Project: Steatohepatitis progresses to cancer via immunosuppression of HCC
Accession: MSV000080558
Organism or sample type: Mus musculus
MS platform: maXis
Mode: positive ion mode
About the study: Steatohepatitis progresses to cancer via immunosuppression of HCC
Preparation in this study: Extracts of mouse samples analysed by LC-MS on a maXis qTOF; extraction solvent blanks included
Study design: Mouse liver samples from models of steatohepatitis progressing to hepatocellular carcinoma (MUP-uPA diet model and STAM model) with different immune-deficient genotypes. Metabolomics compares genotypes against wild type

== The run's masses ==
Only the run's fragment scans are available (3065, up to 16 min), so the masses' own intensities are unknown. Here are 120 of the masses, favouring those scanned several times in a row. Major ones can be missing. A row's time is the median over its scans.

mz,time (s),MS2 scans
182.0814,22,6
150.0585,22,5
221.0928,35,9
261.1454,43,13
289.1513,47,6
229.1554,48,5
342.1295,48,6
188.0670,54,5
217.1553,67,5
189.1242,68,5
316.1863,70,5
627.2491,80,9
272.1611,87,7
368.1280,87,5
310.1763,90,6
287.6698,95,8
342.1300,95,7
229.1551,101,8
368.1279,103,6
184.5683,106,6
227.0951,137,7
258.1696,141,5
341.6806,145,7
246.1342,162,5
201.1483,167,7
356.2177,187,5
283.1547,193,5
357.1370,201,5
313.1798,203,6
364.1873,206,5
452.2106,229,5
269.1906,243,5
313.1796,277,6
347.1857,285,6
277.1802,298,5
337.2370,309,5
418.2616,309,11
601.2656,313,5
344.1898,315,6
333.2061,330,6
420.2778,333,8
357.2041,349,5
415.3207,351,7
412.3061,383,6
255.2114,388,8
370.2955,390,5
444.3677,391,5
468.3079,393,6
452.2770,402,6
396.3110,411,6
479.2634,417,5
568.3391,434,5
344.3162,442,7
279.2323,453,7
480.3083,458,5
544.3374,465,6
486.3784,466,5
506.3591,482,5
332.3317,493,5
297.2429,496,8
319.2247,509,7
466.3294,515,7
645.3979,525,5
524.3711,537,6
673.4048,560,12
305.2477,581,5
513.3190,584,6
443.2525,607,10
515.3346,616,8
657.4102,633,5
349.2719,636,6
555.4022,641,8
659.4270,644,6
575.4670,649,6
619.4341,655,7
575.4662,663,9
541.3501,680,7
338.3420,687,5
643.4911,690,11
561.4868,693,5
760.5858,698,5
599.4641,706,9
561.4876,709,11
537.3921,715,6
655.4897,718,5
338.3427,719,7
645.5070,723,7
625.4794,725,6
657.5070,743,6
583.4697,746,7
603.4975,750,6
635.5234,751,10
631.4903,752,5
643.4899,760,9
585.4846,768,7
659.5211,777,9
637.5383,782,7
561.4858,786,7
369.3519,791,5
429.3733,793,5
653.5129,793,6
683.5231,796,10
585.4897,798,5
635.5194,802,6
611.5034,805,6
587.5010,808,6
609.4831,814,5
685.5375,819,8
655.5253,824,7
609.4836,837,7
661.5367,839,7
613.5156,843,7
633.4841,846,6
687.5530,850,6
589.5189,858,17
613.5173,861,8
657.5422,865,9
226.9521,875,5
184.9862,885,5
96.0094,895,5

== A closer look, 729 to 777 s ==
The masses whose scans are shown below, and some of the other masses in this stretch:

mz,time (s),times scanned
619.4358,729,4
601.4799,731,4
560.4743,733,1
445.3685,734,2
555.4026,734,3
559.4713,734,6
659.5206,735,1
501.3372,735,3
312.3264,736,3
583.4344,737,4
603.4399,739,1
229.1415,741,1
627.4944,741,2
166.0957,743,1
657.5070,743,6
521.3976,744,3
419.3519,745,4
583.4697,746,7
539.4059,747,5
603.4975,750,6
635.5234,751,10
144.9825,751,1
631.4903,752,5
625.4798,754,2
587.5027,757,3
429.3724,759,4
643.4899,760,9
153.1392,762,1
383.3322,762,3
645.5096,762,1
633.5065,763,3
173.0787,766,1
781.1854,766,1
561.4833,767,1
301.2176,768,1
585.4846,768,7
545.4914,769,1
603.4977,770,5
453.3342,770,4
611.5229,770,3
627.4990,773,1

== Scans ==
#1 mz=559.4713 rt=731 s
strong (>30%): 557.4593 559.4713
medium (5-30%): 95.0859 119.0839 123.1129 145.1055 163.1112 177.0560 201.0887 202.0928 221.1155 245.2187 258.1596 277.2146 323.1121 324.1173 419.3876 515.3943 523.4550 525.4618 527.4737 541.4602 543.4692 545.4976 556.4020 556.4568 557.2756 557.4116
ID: Tentative composition C36H63O4+.

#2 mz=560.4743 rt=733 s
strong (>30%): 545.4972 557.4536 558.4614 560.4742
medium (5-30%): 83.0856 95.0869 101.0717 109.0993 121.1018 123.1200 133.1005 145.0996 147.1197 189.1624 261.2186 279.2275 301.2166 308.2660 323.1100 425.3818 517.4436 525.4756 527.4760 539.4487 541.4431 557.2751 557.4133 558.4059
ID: Tentative composition C36H63O4+. What was isolated is the M+1 isotope of that ion.

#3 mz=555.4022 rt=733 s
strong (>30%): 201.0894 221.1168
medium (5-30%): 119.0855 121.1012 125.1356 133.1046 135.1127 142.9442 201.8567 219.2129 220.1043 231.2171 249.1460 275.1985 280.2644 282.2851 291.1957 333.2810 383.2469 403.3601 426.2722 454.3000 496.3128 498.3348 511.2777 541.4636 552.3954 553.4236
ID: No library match. No formula scored well. Low-mass fragments fit 135.1127 C5H15N2O2+, 121.1012 C9H13+, 119.0855 C9H11+.

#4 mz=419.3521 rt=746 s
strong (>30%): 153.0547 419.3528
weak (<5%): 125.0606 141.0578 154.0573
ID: Likely formula C27H46O3 ([M+H]+, ion C27H47O3+).
Ranked candidates for C27H46O3 [M+H]+:
  CCCCCCCCCCCCCCCCCCCCC1=CC(=O)C=C(OC)C1=O (in silico) (0.08)
  COc1c(O)cc(O)cc1CCC(C)CCCC(C)CCCC(C)CCC=C(C)C (0.04)
  something else (0.88)
Fragment ions:
  125.0606: C7H9O2+
  153.0547: C8H9O3+
  419.3528: precursor

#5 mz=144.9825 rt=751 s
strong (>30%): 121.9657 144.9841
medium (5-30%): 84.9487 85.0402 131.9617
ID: Tentative composition C5H2N2NaS+. Some main peaks are unassigned, so the spectrum may be mixed.

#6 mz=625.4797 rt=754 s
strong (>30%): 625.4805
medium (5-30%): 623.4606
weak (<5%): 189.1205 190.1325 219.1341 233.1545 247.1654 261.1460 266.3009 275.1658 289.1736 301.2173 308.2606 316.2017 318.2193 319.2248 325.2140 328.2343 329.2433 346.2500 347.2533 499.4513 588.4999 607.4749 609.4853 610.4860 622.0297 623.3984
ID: Tentative composition C40H65O5+. A better scan would help confirm this.

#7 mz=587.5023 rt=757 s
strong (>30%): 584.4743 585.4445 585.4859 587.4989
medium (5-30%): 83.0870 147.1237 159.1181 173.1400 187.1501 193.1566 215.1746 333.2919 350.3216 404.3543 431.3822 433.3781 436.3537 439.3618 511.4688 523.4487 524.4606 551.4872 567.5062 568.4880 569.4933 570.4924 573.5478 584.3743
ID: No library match. No formula scored well. Precursor loses H2O to 569.4933. Low-mass fragments fit 147.1237 C5H15N4O+.

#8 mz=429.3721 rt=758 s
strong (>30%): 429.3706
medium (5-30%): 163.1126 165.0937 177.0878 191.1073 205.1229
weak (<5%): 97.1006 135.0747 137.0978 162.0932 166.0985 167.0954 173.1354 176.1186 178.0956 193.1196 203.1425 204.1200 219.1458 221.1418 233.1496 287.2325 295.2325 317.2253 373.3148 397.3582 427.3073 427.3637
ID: Composition C29H49O2+; not identified further.

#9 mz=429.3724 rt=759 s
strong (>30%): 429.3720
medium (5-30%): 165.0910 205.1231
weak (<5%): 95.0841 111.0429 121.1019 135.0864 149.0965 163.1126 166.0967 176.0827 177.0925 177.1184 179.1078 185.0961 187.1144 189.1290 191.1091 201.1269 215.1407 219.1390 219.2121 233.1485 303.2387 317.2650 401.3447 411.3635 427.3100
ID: Composition C29H49O2+; not identified further.
Fragment ions:
  121.1019: C9H13+
  149.0965: C10H13O+
  163.1126: C11H15O+
  165.0910: C10H13O2+
  185.0961: C13H13O+
  201.1269: C14H17O+
  205.1231: C13H17O2+
  219.1390: C14H19O2+
  219.2121: C16H27+
  411.3635: C29H47O+ loss of H2O
  429.3720: precursor

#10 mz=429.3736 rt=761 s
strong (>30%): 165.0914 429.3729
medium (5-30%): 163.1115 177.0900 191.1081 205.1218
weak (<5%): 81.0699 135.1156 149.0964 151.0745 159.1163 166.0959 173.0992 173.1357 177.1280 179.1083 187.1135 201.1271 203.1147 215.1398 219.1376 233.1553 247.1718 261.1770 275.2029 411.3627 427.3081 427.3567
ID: Composition C29H49O2+; not identified further.
Ranked candidates:
  Cc1c(C)c2c(c(C)c1O)C=CC(C)(CCCC(C)CCCC(C)CCCC(C)C)O2 as [M+H]+ (0.12)
  Tocopherylquinone, CC1=C(C)C(=O)C(CCC(C)(O)CCCC(C)CCCC(C)CCCC(C)C)=C(C)C1=O as [M+H-H2O]+ (0.09)
  Cc1c(C)c2c(c(C)c1O)CCC(C)(CCCC(C)CCCC(C)CCCC(C)(C)O)O2 as [M+H-H2O]+ (0.04)
  13-hydroxy-alpha-tocopherol, Cc1c(C)c2c(c(C)c1O)CCC(C)(CCCC(C)CCCC(C)CCCC(C)CO)O2 as [M+H-H2O]+ (0.03)
  something else (0.72)
Fragment ions:
  149.0964: C10H13O+
  159.1163: C12H15+
  163.1115: C11H15O+
  165.0914: C10H13O2+
  201.1271: C14H17O+
  205.1218: C13H17O2+
  219.1376: C14H19O2+
  411.3627: C29H47O+ loss of H2O
  429.3729: precursor

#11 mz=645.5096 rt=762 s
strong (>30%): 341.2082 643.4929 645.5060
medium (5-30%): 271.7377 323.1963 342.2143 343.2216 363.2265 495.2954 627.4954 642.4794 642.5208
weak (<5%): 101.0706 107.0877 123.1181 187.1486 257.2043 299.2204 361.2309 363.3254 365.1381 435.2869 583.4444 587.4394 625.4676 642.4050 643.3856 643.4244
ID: Tentative composition C40H69O6+. A better scan would help confirm this.

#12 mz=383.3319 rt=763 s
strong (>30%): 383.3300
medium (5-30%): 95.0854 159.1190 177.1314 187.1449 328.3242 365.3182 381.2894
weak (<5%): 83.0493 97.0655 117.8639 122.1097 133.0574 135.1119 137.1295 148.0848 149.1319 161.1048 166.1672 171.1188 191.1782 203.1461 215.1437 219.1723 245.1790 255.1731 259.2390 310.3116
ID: Tentative composition C27H43O+. A better scan would help confirm this.

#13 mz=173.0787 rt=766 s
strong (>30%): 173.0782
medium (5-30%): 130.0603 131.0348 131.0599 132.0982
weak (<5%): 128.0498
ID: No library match. No formula scored well.

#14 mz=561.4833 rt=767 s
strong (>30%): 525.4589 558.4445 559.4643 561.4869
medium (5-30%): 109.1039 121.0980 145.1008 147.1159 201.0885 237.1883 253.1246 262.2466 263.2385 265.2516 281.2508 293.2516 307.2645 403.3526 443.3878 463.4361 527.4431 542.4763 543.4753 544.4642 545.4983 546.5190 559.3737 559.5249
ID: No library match. No formula scored well. Precursor loses H2O to 543.4753. Low-mass fragments fit 145.1008 C11H13+.

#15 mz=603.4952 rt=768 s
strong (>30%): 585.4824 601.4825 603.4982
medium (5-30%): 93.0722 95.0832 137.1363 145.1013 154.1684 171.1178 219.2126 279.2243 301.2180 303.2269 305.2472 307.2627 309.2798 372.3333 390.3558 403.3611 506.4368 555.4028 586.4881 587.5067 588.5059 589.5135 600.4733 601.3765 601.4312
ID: Composition C38H67O5+; not identified further. A better scan would help confirm this.

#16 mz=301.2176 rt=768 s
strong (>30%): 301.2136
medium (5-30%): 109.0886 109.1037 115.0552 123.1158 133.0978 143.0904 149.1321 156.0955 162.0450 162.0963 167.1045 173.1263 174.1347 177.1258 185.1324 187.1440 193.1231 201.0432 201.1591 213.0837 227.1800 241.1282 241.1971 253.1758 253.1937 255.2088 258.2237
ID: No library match. No formula scored well. Precursor loses C2H4O2 to 241.1971. Low-mass fragments fit 149.1321 C11H17+.

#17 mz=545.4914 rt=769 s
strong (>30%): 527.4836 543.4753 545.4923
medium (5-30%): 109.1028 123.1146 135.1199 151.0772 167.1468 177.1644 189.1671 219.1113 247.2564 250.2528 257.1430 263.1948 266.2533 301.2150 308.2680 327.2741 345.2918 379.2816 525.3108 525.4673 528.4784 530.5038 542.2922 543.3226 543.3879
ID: Tentative composition C36H65O3+. Some main peaks are unassigned, so the spectrum may be mixed.

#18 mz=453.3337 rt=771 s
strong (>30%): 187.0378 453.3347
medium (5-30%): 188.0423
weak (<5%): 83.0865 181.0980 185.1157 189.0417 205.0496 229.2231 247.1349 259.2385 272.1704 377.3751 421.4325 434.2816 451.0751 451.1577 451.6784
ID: Tentative composition C30H45O3+. A better scan would help confirm this.

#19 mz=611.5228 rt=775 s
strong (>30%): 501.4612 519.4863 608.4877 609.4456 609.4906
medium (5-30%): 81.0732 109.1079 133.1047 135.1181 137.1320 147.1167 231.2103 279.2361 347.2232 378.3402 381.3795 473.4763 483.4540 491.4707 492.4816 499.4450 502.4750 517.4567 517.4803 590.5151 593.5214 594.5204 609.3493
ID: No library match. No formula scored well. Low-mass fragments fit 147.1167 C11H15+, 137.1320 C10H17+.

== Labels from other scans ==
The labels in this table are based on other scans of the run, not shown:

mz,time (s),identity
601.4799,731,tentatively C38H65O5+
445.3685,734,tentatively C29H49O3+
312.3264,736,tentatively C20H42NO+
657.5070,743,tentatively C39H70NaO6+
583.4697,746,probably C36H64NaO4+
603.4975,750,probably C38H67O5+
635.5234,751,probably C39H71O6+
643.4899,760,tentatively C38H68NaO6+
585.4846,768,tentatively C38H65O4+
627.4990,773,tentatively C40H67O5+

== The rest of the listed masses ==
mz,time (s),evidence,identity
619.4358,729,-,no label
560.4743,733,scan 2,perhaps an isotope peak of C36H63O4+
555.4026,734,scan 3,no label
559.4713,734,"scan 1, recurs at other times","tentatively C36H63O4+ (perhaps background, or a peak's tail)"
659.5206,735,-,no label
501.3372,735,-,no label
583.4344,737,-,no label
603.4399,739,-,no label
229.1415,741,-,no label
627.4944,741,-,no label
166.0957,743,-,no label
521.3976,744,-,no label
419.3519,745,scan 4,probably C27H46O3 [M+H]+
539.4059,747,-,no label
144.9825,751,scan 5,tentatively C5H2N2NaS+ (the spectrum may be mixed)
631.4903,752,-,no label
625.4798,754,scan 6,tentatively C40H65O5+
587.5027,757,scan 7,no label
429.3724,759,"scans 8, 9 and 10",probably C29H49O2+
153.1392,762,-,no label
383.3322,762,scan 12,tentatively C27H43O+
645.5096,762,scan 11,tentatively C40H69O6+
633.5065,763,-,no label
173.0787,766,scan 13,no label
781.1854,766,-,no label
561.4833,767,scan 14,no label
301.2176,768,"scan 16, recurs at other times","no label (perhaps background, or a peak's tail)"
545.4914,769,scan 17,tentatively C36H65O3+ (the spectrum may be mixed)
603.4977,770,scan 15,probably C38H67O5+
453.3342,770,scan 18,tentatively C30H45O3+
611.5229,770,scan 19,no label